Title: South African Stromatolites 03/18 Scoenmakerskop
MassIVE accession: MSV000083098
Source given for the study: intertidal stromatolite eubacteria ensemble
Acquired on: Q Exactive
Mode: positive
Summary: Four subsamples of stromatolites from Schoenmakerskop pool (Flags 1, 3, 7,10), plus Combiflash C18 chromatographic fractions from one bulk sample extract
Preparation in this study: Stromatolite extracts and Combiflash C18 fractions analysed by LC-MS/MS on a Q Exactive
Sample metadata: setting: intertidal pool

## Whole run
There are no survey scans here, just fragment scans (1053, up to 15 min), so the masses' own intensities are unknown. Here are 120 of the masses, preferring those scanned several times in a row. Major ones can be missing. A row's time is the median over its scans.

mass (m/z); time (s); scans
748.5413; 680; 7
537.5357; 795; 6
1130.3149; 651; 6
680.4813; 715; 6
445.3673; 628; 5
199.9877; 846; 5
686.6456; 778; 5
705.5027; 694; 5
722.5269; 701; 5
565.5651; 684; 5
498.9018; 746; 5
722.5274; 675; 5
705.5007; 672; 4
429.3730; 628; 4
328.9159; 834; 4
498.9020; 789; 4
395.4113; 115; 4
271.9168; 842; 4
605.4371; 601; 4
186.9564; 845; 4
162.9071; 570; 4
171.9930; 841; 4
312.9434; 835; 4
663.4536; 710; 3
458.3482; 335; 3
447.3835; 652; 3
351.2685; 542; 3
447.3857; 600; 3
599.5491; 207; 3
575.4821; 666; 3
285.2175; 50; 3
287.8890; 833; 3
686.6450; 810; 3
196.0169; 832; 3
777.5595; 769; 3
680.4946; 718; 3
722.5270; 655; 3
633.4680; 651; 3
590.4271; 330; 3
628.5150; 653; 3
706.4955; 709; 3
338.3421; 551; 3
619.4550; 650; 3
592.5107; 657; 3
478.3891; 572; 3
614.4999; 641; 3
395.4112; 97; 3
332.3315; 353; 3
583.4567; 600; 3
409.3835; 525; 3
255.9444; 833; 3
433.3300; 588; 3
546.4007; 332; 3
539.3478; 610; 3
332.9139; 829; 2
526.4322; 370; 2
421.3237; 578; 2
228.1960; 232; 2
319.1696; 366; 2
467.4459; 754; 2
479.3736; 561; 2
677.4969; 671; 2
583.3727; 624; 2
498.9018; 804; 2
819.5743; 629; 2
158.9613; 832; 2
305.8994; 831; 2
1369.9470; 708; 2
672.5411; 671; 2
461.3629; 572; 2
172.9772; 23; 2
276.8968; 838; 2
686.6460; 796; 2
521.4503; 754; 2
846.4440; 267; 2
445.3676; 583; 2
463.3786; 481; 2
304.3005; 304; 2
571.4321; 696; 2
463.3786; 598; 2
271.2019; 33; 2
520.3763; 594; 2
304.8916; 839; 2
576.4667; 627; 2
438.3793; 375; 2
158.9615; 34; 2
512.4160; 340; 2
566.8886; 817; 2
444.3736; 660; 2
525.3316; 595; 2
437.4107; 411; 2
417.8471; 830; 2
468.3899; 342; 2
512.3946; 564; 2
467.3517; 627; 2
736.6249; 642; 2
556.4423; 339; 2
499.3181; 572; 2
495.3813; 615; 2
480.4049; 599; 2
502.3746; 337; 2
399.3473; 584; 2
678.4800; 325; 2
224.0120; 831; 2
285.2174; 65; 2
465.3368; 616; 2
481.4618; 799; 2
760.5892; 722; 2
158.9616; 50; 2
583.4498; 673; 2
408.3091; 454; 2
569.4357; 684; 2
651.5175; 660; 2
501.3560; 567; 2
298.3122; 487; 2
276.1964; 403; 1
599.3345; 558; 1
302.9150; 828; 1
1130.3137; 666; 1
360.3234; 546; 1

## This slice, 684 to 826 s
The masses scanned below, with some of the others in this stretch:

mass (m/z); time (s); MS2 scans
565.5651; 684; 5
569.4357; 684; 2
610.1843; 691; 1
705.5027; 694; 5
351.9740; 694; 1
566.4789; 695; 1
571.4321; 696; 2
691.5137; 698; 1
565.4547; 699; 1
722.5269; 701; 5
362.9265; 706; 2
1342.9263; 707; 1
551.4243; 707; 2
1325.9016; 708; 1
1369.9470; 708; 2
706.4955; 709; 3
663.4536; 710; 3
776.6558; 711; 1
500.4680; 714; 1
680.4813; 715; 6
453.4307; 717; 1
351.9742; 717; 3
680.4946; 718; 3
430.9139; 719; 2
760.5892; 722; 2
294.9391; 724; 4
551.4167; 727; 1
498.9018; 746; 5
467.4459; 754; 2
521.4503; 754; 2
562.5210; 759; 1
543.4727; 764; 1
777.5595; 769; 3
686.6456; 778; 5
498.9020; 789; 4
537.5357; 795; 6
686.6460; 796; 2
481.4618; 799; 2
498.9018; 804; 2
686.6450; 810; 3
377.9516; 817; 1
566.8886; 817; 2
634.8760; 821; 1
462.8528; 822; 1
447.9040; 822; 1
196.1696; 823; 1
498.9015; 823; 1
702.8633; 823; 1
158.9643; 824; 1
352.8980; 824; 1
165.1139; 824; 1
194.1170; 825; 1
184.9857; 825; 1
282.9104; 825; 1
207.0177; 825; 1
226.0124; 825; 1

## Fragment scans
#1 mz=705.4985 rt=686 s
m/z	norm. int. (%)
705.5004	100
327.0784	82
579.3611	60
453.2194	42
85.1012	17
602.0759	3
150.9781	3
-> Ion formula probably C45H70O4P+. Likely class: Organic phosphoric acids and derivatives.
Peak assignments:
705.5004 = C45H70O4P+ (precursor)
579.3611 = C36H52O4P+
453.2194 = C27H34O4P+
327.0784 = C18H16O4P+
85.1012 = C6H13+
Structure candidates for C45H69O4P [M+H]+, most likely first:
tris(2-nonylphenyl) phosphate, CCCCCCCCCc1ccccc1OP(=O)(Oc1ccccc1CCCCCCCCC)Oc1ccccc1CCCCCCCCC 9%
tris[2-(7-methyloctyl)phenyl] phosphate, CC(C)CCCCCCc1ccccc1OP(=O)(Oc1ccccc1CCCCCCC(C)C)Oc1ccccc1CCCCCCC(C)C 7%
tris(4-nonylphenyl) phosphate, CCCCCCCCCc1ccc(OP(=O)(Oc2ccc(CCCCCCCCC)cc2)Oc2ccc(CCCCCCCCC)cc2)cc1 7%
CCCCCCC(C)(C)c1ccc(OP(=O)(Oc2ccc(C(C)(C)CCCCCC)cc2)Oc2ccc(C(C)(C)CCCCCC)cc2)cc1 (in silico) 4%
none of these 73%

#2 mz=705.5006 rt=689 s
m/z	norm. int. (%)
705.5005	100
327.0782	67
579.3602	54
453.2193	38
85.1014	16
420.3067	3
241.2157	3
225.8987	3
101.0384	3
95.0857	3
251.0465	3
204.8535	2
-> Ion formula probably C45H70O4P+.
Peak assignments:
705.5005 = C45H70O4P+ (precursor)
579.3602 = C36H52O4P+
453.2193 = C27H34O4P+
327.0782 = C18H16O4P+
101.0384 = C8H5+
95.0857 = C7H11+
85.1014 = C6H13+
Structure candidates for C45H69O4P [M+H]+, most likely first:
tris(2-nonylphenyl) phosphate, CCCCCCCCCc1ccccc1OP(=O)(Oc1ccccc1CCCCCCCCC)Oc1ccccc1CCCCCCCCC 9%
tris[2-(7-methyloctyl)phenyl] phosphate, CC(C)CCCCCCc1ccccc1OP(=O)(Oc1ccccc1CCCCCCC(C)C)Oc1ccccc1CCCCCCC(C)C 7%
tris(4-nonylphenyl) phosphate, CCCCCCCCCc1ccc(OP(=O)(Oc2ccc(CCCCCCCCC)cc2)Oc2ccc(CCCCCCCCC)cc2)cc1 7%
CCCCCCC(C)(C)c1ccc(OP(=O)(Oc2ccc(C(C)(C)CCCCCC)cc2)Oc2ccc(C(C)(C)CCCCCC)cc2)cc1 (in silico) 4%
none of these 73%

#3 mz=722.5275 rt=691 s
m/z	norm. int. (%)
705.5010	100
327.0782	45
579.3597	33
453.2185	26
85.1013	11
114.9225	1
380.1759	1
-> Ion formula probably C45H73NO4P+.
Peak assignments:
705.5010 = C45H70O4P+ loss of NH3
579.3597 = C36H52O4P+
453.2185 = C27H34O4P+
327.0782 = C18H16O4P+
85.1013 = C6H13+
Structure candidates for C45H69O4P [M+NH4]+, most likely first:
tris(4-nonylphenyl) phosphate, CCCCCCCCCc1ccc(OP(=O)(Oc2ccc(CCCCCCCCC)cc2)Oc2ccc(CCCCCCCCC)cc2)cc1 20%
tris(2-nonylphenyl) phosphate, CCCCCCCCCc1ccccc1OP(=O)(Oc1ccccc1CCCCCCCCC)Oc1ccccc1CCCCCCCCC 5%
(3-nonylphenyl) bis(4-nonylphenyl) phosphate, CCCCCCCCCc1ccc(OP(=O)(Oc2ccc(CCCCCCCCC)cc2)Oc2cccc(CCCCCCCCC)c2)cc1 3%
CC(C)CCCCCCc1ccc(OP(=O)(Oc2ccc(CCCCCCC(C)C)cc2)Oc2ccc(CCCCCCC(C)C)cc2)cc1 (in silico) 3%
none of these 69%

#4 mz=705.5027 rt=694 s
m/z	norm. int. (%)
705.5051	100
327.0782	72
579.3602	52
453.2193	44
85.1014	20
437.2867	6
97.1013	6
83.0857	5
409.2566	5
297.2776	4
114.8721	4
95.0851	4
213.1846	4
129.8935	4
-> Ion formula probably C45H70O4P+.
Peak assignments:
705.5051 = C45H70O4P+ (precursor)
579.3602 = C36H52O4P+
453.2193 = C27H34O4P+
327.0782 = C18H16O4P+
97.1013 = C7H13+
95.0851 = C7H11+
85.1014 = C6H13+
83.0857 = C6H11+
Structure candidates for C45H69O4P [M+H]+, most likely first:
tris(2-nonylphenyl) phosphate, CCCCCCCCCc1ccccc1OP(=O)(Oc1ccccc1CCCCCCCCC)Oc1ccccc1CCCCCCCCC 9%
tris[2-(7-methyloctyl)phenyl] phosphate, CC(C)CCCCCCc1ccccc1OP(=O)(Oc1ccccc1CCCCCCC(C)C)Oc1ccccc1CCCCCCC(C)C 7%
tris(4-nonylphenyl) phosphate, CCCCCCCCCc1ccc(OP(=O)(Oc2ccc(CCCCCCCCC)cc2)Oc2ccc(CCCCCCCCC)cc2)cc1 7%
CCCCCCC(C)(C)c1ccc(OP(=O)(Oc2ccc(C(C)(C)CCCCCC)cc2)Oc2ccc(C(C)(C)CCCCCC)cc2)cc1 (in silico) 4%
none of these 73%

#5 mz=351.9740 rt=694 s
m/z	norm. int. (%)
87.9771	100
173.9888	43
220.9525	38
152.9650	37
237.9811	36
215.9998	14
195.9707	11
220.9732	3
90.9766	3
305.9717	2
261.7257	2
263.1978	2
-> Reads as inorganic or metal-containing ion.

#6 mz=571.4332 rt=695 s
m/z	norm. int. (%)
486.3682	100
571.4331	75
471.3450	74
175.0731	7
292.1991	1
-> Ion formula probably C34H60NaO5+. This ion alone may not settle the call.
Peak assignments:
571.4331 = C34H60NaO5+ (precursor)
471.3450 = C28H48NaO4+
175.0731 = C9H12NaO2+

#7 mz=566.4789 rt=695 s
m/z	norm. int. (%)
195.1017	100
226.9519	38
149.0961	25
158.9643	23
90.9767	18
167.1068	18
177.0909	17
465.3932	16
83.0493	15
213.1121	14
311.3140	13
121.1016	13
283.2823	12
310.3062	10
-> Ion formula probably C34H64NO5+.
Peak assignments:
465.3932 = C29H53O4+
213.1121 = C11H17O4+
195.1017 = C11H15O3+
177.0909 = C11H13O2+
167.1068 = C10H15O2+
149.0961 = C10H13O+
121.1016 = C9H13+
83.0493 = C5H7O+

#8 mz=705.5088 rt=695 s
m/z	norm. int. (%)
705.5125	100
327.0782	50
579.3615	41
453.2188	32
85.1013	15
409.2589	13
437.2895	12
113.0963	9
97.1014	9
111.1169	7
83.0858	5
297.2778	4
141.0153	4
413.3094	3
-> Low-mass fragments fit 113.0963 C7H13O+, 111.1169 C8H15+, 97.1014 C7H13+, 85.1013 C6H13+, 83.0858 C6H11+.

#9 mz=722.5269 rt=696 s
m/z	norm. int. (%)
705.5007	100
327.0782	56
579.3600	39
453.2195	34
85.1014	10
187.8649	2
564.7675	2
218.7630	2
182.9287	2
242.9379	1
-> Ion formula probably C45H73NO4P+.
Peak assignments:
705.5007 = C45H70O4P+ loss of NH3
579.3600 = C36H52O4P+
453.2195 = C27H34O4P+
327.0782 = C18H16O4P+
85.1014 = C6H13+
Structure candidates for C45H69O4P [M+NH4]+, most likely first:
tris(4-nonylphenyl) phosphate, CCCCCCCCCc1ccc(OP(=O)(Oc2ccc(CCCCCCCCC)cc2)Oc2ccc(CCCCCCCCC)cc2)cc1 20%
tris(2-nonylphenyl) phosphate, CCCCCCCCCc1ccccc1OP(=O)(Oc1ccccc1CCCCCCCCC)Oc1ccccc1CCCCCCCCC 5%
(3-nonylphenyl) bis(4-nonylphenyl) phosphate, CCCCCCCCCc1ccc(OP(=O)(Oc2ccc(CCCCCCCCC)cc2)Oc2cccc(CCCCCCCCC)c2)cc1 3%
CC(C)CCCCCCc1ccc(OP(=O)(Oc2ccc(CCCCCCC(C)C)cc2)Oc2ccc(CCCCCCC(C)C)cc2)cc1 (in silico) 3%
none of these 69%

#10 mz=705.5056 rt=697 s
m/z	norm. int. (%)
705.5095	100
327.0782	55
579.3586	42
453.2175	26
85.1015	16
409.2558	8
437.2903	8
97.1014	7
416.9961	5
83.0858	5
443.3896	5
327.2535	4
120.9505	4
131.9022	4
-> Ion formula probably C40H74KO7+. This ion alone may not settle the call.

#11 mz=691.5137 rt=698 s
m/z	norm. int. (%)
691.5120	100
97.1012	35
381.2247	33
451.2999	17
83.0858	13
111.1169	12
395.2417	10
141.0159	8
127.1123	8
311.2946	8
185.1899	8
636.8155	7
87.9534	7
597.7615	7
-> Low-mass fragments fit 127.1123 C8H15O+, 111.1169 C8H15+, 97.1012 C7H13+, 83.0858 C6H11+.

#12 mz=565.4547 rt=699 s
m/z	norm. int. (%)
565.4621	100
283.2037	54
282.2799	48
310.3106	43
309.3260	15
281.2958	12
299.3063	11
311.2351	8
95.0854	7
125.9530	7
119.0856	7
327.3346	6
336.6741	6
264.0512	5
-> Low-mass fragments fit 119.0856 C9H11+, 95.0854 C7H11+.

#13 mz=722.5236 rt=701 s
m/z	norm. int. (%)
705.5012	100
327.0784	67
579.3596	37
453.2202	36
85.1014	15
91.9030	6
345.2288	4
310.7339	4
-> Ion formula probably C45H73NO4P+.
Peak assignments:
705.5012 = C45H70O4P+ loss of NH3
579.3596 = C36H52O4P+
453.2202 = C27H34O4P+
327.0784 = C18H16O4P+
85.1014 = C6H13+
Structure candidates for C45H69O4P [M+NH4]+, most likely first:
tris(4-nonylphenyl) phosphate, CCCCCCCCCc1ccc(OP(=O)(Oc2ccc(CCCCCCCCC)cc2)Oc2ccc(CCCCCCCCC)cc2)cc1 20%
tris(2-nonylphenyl) phosphate, CCCCCCCCCc1ccccc1OP(=O)(Oc1ccccc1CCCCCCCCC)Oc1ccccc1CCCCCCCCC 5%
(3-nonylphenyl) bis(4-nonylphenyl) phosphate, CCCCCCCCCc1ccc(OP(=O)(Oc2ccc(CCCCCCCCC)cc2)Oc2cccc(CCCCCCCCC)c2)cc1 3%
CC(C)CCCCCCc1ccc(OP(=O)(Oc2ccc(CCCCCCC(C)C)cc2)Oc2ccc(CCCCCCC(C)C)cc2)cc1 (in silico) 3%
none of these 69%

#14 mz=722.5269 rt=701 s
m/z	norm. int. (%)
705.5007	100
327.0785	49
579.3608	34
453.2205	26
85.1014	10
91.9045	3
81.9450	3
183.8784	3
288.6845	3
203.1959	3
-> Ion formula probably C45H73NO4P+.
Peak assignments:
705.5007 = C45H70O4P+ loss of NH3
579.3608 = C36H52O4P+
453.2205 = C27H34O4P+
327.0785 = C18H16O4P+
85.1014 = C6H13+
Structure candidates for C45H69O4P [M+NH4]+, most likely first:
tris(4-nonylphenyl) phosphate, CCCCCCCCCc1ccc(OP(=O)(Oc2ccc(CCCCCCCCC)cc2)Oc2ccc(CCCCCCCCC)cc2)cc1 20%
tris(2-nonylphenyl) phosphate, CCCCCCCCCc1ccccc1OP(=O)(Oc1ccccc1CCCCCCCCC)Oc1ccccc1CCCCCCCCC 5%
(3-nonylphenyl) bis(4-nonylphenyl) phosphate, CCCCCCCCCc1ccc(OP(=O)(Oc2ccc(CCCCCCCCC)cc2)Oc2cccc(CCCCCCCCC)c2)cc1 3%
CC(C)CCCCCCc1ccc(OP(=O)(Oc2ccc(CCCCCCC(C)C)cc2)Oc2ccc(CCCCCCC(C)C)cc2)cc1 (in silico) 3%
none of these 69%

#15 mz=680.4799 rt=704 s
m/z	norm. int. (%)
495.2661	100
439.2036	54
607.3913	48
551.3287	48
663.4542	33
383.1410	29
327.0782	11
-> Likely Tris(2,4-di-tert-butylphenyl)phosphate, CC(C)(C)c1ccc(OP(=O)(Oc2ccc(C(C)(C)C)cc2C(C)(C)C)Oc2ccc(C(C)(C)C)cc2C(C)(C)C)c(C(C)(C)C)c1 (C42H63O4P, [M+NH4]+). Likely class: Organic phosphoric acids and derivatives.
Peak assignments:
663.4542 = C42H64O4P+ loss of NH3
607.3913 = C38H56O4P+ loss of C4H11N
551.3287 = C34H48O4P+
495.2661 = C30H40O4P+
439.2036 = C26H32O4P+
383.1410 = C22H24O4P+
327.0782 = C18H16O4P+
Structure candidates for C42H63O4P [M+NH4]+, most likely first:
Tris(2,4-di-tert-butylphenyl)phosphate, CC(C)(C)c1ccc(OP(=O)(Oc2ccc(C(C)(C)C)cc2C(C)(C)C)Oc2ccc(C(C)(C)C)cc2C(C)(C)C)c(C(C)(C)C)c1 84%
none of these 16%

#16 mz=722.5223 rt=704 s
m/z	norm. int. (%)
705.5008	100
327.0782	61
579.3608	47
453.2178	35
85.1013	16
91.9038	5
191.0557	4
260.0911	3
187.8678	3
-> Ion formula probably C45H73NO4P+.
Peak assignments:
705.5008 = C45H70O4P+ loss of NH3
579.3608 = C36H52O4P+
453.2178 = C27H34O4P+
327.0782 = C18H16O4P+
85.1013 = C6H13+
Structure candidates for C45H69O4P [M+NH4]+, most likely first:
tris(4-nonylphenyl) phosphate, CCCCCCCCCc1ccc(OP(=O)(Oc2ccc(CCCCCCCCC)cc2)Oc2ccc(CCCCCCCCC)cc2)cc1 20%
tris(2-nonylphenyl) phosphate, CCCCCCCCCc1ccccc1OP(=O)(Oc1ccccc1CCCCCCCCC)Oc1ccccc1CCCCCCCCC 5%
(3-nonylphenyl) bis(4-nonylphenyl) phosphate, CCCCCCCCCc1ccc(OP(=O)(Oc2ccc(CCCCCCCCC)cc2)Oc2cccc(CCCCCCCCC)c2)cc1 3%
CC(C)CCCCCCc1ccc(OP(=O)(Oc2ccc(CCCCCCC(C)C)cc2)Oc2ccc(CCCCCCC(C)C)cc2)cc1 (in silico) 3%
none of these 69%

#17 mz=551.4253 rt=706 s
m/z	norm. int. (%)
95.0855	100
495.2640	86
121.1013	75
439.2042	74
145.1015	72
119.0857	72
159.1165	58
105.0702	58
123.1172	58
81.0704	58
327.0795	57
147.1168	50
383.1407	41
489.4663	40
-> Ion formula probably C40H55O+.
Peak assignments:
159.1165 = C12H15+
147.1168 = C11H15+
145.1015 = C11H13+
123.1172 = C9H15+
121.1013 = C9H13+
119.0857 = C9H11+
105.0702 = C8H9+
95.0855 = C7H11+
81.0704 = C6H9+

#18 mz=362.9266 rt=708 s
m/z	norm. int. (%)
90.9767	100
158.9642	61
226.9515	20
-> Reads as salt cluster ion.

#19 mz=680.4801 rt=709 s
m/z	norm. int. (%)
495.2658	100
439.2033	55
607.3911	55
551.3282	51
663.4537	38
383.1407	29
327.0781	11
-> Likely Tris(2,4-di-tert-butylphenyl)phosphate, CC(C)(C)c1ccc(OP(=O)(Oc2ccc(C(C)(C)C)cc2C(C)(C)C)Oc2ccc(C(C)(C)C)cc2C(C)(C)C)c(C(C)(C)C)c1 (C42H63O4P, [M+NH4]+). Likely class: Organic phosphoric acids and derivatives.
Peak assignments:
663.4537 = C42H64O4P+ loss of NH3
607.3911 = C38H56O4P+ loss of C4H11N
551.3282 = C34H48O4P+
495.2658 = C30H40O4P+
439.2033 = C26H32O4P+
383.1407 = C22H24O4P+
327.0781 = C18H16O4P+
Structure candidates for C42H63O4P [M+NH4]+, most likely first:
Tris(2,4-di-tert-butylphenyl)phosphate, CC(C)(C)c1ccc(OP(=O)(Oc2ccc(C(C)(C)C)cc2C(C)(C)C)Oc2ccc(C(C)(C)C)cc2C(C)(C)C)c(C(C)(C)C)c1 84%
none of these 16%

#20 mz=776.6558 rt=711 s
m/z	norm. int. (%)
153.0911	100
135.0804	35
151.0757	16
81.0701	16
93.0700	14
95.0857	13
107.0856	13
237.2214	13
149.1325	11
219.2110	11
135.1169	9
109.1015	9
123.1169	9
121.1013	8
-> Low-mass fragments fit 149.1325 C11H17+, 135.1169 C10H15+, 123.1169 C9H15+, 121.1013 C9H13+, 109.1015 C8H13+, 107.0856 C8H11+, 95.0857 C7H11+, 93.0700 C7H9+, 81.0701 C6H9+.

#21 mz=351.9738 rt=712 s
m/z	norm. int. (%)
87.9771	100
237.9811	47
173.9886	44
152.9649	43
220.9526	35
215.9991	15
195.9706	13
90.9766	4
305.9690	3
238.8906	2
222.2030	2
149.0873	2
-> Reads as inorganic or metal-containing ion.

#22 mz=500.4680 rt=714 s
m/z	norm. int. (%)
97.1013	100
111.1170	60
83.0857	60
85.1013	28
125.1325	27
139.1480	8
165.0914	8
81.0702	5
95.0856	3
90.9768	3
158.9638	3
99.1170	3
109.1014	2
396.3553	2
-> Ion formula probably C30H62NO4+.
Peak assignments:
165.0914 = C10H13O2+
139.1480 = C10H19+
125.1325 = C9H17+
111.1170 = C8H15+
97.1013 = C7H13+
85.1013 = C6H13+
83.0857 = C6H11+
81.0702 = C6H9+

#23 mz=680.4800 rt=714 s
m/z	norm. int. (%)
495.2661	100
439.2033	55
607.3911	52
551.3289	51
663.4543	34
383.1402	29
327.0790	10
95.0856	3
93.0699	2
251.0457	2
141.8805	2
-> Likely Tris(2,4-di-tert-butylphenyl)phosphate, CC(C)(C)c1ccc(OP(=O)(Oc2ccc(C(C)(C)C)cc2C(C)(C)C)Oc2ccc(C(C)(C)C)cc2C(C)(C)C)c(C(C)(C)C)c1 (C42H63O4P, [M+NH4]+). Likely class: Organic phosphoric acids and derivatives.
Peak assignments:
663.4543 = C42H64O4P+ loss of NH3
607.3911 = C38H56O4P+ loss of C4H11N
551.3289 = C34H48O4P+
495.2661 = C30H40O4P+
439.2033 = C26H32O4P+
383.1402 = C22H24O4P+
Structure candidates for C42H63O4P [M+NH4]+, most likely first:
Tris(2,4-di-tert-butylphenyl)phosphate, CC(C)(C)c1ccc(OP(=O)(Oc2ccc(C(C)(C)C)cc2C(C)(C)C)Oc2ccc(C(C)(C)C)cc2C(C)(C)C)c(C(C)(C)C)c1 84%
none of these 16%

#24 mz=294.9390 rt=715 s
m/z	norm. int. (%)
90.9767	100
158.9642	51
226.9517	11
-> Reads as salt cluster ion.

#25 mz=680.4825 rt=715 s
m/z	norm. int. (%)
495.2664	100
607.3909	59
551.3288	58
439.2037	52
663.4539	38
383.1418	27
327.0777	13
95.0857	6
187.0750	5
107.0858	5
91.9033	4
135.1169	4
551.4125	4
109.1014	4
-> Likely Tris(2,4-di-tert-butylphenyl)phosphate, CC(C)(C)c1ccc(OP(=O)(Oc2ccc(C(C)(C)C)cc2C(C)(C)C)Oc2ccc(C(C)(C)C)cc2C(C)(C)C)c(C(C)(C)C)c1 (C42H63O4P, [M+NH4]+). Likely class: Organic phosphoric acids and derivatives.
Peak assignments:
663.4539 = C42H64O4P+ loss of NH3
607.3909 = C38H56O4P+ loss of C4H11N
551.3288 = C34H48O4P+
495.2664 = C30H40O4P+
439.2037 = C26H32O4P+
383.1418 = C22H24O4P+
327.0777 = C18H16O4P+
107.0858 = C8H11+
95.0857 = C7H11+
Structure candidates for C42H63O4P [M+NH4]+, most likely first:
Tris(2,4-di-tert-butylphenyl)phosphate, CC(C)(C)c1ccc(OP(=O)(Oc2ccc(C(C)(C)C)cc2C(C)(C)C)Oc2ccc(C(C)(C)C)cc2C(C)(C)C)c(C(C)(C)C)c1 83%
none of these 17%

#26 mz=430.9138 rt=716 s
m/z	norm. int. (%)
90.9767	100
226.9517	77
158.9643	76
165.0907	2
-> Reads as salt cluster ion.

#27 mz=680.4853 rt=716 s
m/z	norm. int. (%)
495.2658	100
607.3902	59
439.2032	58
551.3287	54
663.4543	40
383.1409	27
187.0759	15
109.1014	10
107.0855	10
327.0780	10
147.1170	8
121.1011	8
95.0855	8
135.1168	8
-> Likely Tris(2,4-di-tert-butylphenyl)phosphate, CC(C)(C)c1ccc(OP(=O)(Oc2ccc(C(C)(C)C)cc2C(C)(C)C)Oc2ccc(C(C)(C)C)cc2C(C)(C)C)c(C(C)(C)C)c1 (C42H63O4P, [M+NH4]+). Likely class: Organic phosphoric acids and derivatives.
Peak assignments:
663.4543 = C42H64O4P+ loss of NH3
607.3902 = C38H56O4P+ loss of C4H11N
551.3287 = C34H48O4P+
495.2658 = C30H40O4P+
439.2032 = C26H32O4P+
383.1409 = C22H24O4P+
327.0780 = C18H16O4P+
147.1170 = C11H15+
135.1168 = C10H15+
121.1011 = C9H13+
109.1014 = C8H13+
107.0855 = C8H11+
95.0855 = C7H11+
Structure candidates for C42H63O4P [M+NH4]+, most likely first:
Tris(2,4-di-tert-butylphenyl)phosphate, CC(C)(C)c1ccc(OP(=O)(Oc2ccc(C(C)(C)C)cc2C(C)(C)C)Oc2ccc(C(C)(C)C)cc2C(C)(C)C)c(C(C)(C)C)c1 81%
none of these 19%

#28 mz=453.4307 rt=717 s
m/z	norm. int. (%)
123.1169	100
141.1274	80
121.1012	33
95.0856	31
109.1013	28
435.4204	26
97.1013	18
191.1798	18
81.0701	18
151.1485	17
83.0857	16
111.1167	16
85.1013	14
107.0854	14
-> C29H57O3+; most likely C29H56O3 as [M+H]+. No structure assigned.
Peak assignments:
435.4204 = C29H55O2+ loss of H2O
191.1798 = C14H23+
151.1485 = C11H19+
141.1274 = C9H17O+
123.1169 = C9H15+
121.1012 = C9H13+
111.1167 = C8H15+
109.1013 = C8H13+
107.0854 = C8H11+
97.1013 = C7H13+
95.0856 = C7H11+
85.1013 = C6H13+
83.0857 = C6H11+
81.0701 = C6H9+
Structure candidates for C29H56O3 [M+H]+, most likely first:
15-hydroxypentadecyl (Z)-tetradec-9-enoate, CCCCC=CCCCCCCCC(=O)OCCCCCCCCCCCCCCCO 22%
13-hydroxytridecyl (Z)-hexadec-9-enoate, CCCCCCC=CCCCCCCCC(=O)OCCCCCCCCCCCCCO 12%
none of these 66%

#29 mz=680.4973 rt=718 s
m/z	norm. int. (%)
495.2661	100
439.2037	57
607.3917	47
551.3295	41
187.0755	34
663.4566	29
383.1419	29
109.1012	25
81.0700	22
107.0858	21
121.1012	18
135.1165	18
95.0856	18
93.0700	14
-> Low-mass fragments fit 135.1165 C10H15+, 121.1012 C9H13+, 109.1012 C8H13+, 107.0858 C8H11+, 95.0856 C7H11+, 93.0700 C7H9+, 81.0700 C6H9+.

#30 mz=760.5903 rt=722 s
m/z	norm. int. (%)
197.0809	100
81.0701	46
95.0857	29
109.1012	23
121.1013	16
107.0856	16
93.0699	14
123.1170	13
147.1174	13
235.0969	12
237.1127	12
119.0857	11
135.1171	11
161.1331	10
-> Low-mass fragments fit 161.1331 C12H17+, 147.1174 C11H15+, 135.1171 C10H15+, 123.1170 C9H15+, 121.1013 C9H13+, 119.0857 C9H11+, 109.1012 C8H13+, 107.0856 C8H11+, 95.0857 C7H11+, 93.0699 C7H9+, 81.0701 C6H9+.

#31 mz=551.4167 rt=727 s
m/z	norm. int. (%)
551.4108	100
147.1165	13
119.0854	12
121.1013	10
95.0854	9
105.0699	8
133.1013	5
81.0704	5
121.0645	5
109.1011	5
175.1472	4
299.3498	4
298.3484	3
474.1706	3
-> Candidate ion formulas, none certain: C29H59O9+ 0.71; C30H55N4O5+ 0.09. The first would be C29H58O9 as [M+H]+. Assuming C29H59O9+: assigned ions: 147.1165 C11H15+, 133.1013 C10H13+, 121.1013 C9H13+, 121.0645 C8H9O+, 119.0854 C9H11+, 109.1011 C8H13+, 105.0699 C8H9+, 95.0854 C7H11+, 81.0704 C6H9+.

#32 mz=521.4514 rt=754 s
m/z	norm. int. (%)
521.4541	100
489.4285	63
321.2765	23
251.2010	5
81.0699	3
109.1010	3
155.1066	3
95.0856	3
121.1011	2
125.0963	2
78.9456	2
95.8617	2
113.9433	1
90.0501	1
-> Low-mass fragments fit 81.0699 C6H9+. Candidate ion formulas, none certain: C28H61N2O6+ 0.15.

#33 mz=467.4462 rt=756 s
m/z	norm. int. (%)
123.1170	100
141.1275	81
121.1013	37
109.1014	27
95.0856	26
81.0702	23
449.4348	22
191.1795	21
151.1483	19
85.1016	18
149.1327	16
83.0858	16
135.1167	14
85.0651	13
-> The ion is C30H59O3+.
Peak assignments:
449.4348 = C30H57O2+ loss of H2O
191.1795 = C14H23+
151.1483 = C11H19+
149.1327 = C11H17+
141.1275 = C9H17O+
135.1167 = C10H15+
123.1170 = C9H15+
121.1013 = C9H13+
109.1014 = C8H13+
95.0856 = C7H11+
85.1016 = C6H13+
85.0651 = C5H9O+
83.0858 = C6H11+
81.0702 = C6H9+

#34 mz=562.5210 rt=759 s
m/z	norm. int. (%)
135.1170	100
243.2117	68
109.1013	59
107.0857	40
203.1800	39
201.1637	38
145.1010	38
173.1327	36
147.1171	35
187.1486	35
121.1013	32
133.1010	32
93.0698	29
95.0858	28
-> Ion formula probably C36H68NO3+.
Peak assignments:
243.2117 = C18H27+
203.1800 = C15H23+
201.1637 = C15H21+
187.1486 = C14H19+
173.1327 = C13H17+
147.1171 = C11H15+
145.1010 = C11H13+
135.1170 = C10H15+
133.1010 = C10H13+
121.1013 = C9H13+
109.1013 = C8H13+
107.0857 = C8H11+
95.0858 = C7H11+
93.0698 = C7H9+

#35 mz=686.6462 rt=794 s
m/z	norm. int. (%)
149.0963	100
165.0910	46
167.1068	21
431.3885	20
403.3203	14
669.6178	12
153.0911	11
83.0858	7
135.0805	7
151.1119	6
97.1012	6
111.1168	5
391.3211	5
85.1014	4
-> Tentatively CCCCCCCCCCCCCCCC(=O)Oc1c(C)c(C)c2c(c1C)CCC(C)(CCCC(C)CCCC(C)CCCC(C)C)O2 or a related isomer (C45H80O3, [M+NH4]+). Likely class: Prenol lipids.
Peak assignments:
669.6178 = C45H81O3+ loss of NH3
431.3885 = C29H51O2+
403.3203 = C26H43O3+
391.3211 = C25H43O3+
167.1068 = C10H15O2+
165.0910 = C10H13O2+
153.0911 = C9H13O2+
151.1119 = C10H15O+
149.0963 = C10H13O+
135.0805 = C9H11O+
111.1168 = C8H15+
97.1012 = C7H13+
83.0858 = C6H11+

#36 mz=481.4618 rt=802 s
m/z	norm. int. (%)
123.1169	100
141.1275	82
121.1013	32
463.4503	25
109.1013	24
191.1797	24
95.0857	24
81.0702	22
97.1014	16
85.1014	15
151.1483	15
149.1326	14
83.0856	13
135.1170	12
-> The ion is C31H61O3+.
Peak assignments:
463.4503 = C31H59O2+ loss of H2O
191.1797 = C14H23+
151.1483 = C11H19+
149.1326 = C11H17+
141.1275 = C9H17O+
135.1170 = C10H15+
123.1169 = C9H15+
121.1013 = C9H13+
109.1013 = C8H13+
97.1014 = C7H13+
95.0857 = C7H11+
85.1014 = C6H13+
83.0856 = C6H11+
81.0702 = C6H9+

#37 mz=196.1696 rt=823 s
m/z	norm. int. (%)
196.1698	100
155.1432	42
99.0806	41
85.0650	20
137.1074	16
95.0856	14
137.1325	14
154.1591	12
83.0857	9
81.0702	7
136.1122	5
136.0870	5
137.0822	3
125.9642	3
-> The ion is C12H22NO+.
Peak assignments:
196.1698 = C12H22NO+ (precursor)
155.1432 = C10H19O+ loss of C2H3N
154.1591 = C10H20N+ loss of C2H2O
137.1325 = C10H17+ loss of C2H5NO
136.1122 = C9H14N+ loss of C3H8O
99.0806 = C6H11O+ loss of C6H11N
95.0856 = C7H11+
85.0650 = C5H9O+
83.0857 = C6H11+
81.0702 = C6H9+

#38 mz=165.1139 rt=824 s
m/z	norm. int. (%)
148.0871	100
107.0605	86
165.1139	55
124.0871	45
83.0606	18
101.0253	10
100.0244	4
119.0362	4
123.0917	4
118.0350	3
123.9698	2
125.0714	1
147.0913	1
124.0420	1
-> The ion is C8H13N4+.
Peak assignments:
165.1139 = C8H13N4+ (precursor)
148.0871 = C8H10N3+ loss of NH3
124.0871 = C6H10N3+ loss of C2H3N
107.0605 = C6H7N2+ loss of C2H6N2
83.0606 = C4H7N2+ loss of C4H6N2

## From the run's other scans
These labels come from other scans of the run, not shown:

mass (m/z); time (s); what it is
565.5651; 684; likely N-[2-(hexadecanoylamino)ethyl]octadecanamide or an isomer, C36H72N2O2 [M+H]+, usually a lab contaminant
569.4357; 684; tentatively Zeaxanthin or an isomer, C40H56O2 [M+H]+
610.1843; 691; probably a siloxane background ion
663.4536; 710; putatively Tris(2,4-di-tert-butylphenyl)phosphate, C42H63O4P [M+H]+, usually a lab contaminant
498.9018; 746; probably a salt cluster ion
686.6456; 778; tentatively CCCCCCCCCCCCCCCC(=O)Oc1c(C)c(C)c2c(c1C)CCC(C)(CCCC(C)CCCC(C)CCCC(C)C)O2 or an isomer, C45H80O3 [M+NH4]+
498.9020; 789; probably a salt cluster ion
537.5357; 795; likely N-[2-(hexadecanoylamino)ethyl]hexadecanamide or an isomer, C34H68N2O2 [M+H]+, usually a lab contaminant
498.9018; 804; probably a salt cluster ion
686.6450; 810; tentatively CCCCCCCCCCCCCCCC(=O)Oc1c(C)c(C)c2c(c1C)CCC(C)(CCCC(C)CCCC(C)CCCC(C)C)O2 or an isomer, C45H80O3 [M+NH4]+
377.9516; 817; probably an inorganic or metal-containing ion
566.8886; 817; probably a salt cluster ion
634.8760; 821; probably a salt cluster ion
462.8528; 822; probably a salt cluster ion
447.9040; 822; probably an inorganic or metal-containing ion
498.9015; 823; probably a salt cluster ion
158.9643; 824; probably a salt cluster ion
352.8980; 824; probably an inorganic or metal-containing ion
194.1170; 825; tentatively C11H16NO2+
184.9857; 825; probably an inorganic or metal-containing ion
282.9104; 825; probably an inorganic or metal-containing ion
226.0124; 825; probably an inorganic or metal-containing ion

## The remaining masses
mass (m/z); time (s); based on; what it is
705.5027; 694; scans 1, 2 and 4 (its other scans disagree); tentatively C45H70O4P+
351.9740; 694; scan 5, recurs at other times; probably an inorganic or metal-containing ion (perhaps background, or a peak's tail)
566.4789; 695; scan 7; tentatively C34H64NO5+
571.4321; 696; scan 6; tentatively C34H60NaO5+
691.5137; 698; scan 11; unknown
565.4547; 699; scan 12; unknown
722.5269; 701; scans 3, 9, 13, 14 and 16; tentatively C45H73NO4P+
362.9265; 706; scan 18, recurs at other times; probably a salt cluster ion (perhaps background, or a peak's tail)
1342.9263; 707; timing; probably [2M+NH4]+ of the molecule that gives 663.4536 (putatively Tris(2,4-di-tert-butylphenyl)phosphate), usually a lab contaminant
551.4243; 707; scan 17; tentatively C40H55O+
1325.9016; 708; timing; probably [2M+H]+ of the molecule that gives 663.4536 (putatively Tris(2,4-di-tert-butylphenyl)phosphate), usually a lab contaminant
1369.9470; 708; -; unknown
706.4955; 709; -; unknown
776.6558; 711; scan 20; unknown
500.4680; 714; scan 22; tentatively C30H62NO4+
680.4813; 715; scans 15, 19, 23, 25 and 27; likely Tris(2,4-di-tert-butylphenyl)phosphate, C42H63O4P [M+NH4]+, usually a lab contaminant
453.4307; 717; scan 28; probably C29H56O3 [M+H]+
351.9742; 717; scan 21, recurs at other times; probably an inorganic or metal-containing ion (perhaps background, or a peak's tail)
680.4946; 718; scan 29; unknown
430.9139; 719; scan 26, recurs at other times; probably a salt cluster ion (perhaps background, or a peak's tail)
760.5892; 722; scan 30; unknown
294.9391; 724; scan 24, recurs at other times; probably a salt cluster ion (perhaps background, or a peak's tail)
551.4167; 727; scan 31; unknown
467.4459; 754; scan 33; C30H59O3+
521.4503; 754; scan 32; unknown
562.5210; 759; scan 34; tentatively C36H68NO3+
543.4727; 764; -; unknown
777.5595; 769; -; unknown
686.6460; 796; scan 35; tentatively CCCCCCCCCCCCCCCC(=O)Oc1c(C)c(C)c2c(c1C)CCC(C)(CCCC(C)CCCC(C)CCCC(C)C)O2 or an isomer, C45H80O3 [M+NH4]+
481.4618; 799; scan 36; C31H61O3+
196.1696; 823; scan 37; C12H22NO+
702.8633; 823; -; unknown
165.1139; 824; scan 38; C8H13N4+
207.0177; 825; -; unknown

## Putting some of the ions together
- At 710 s, 3 masses probably come from one molecule, putatively Tris(2,4-di-tert-butylphenyl)phosphate (C42H63O4P), usually a lab contaminant: 663.4536 [M+H]+, 1325.9016 [2M+H]+ and 1342.9263 [2M+NH4]+.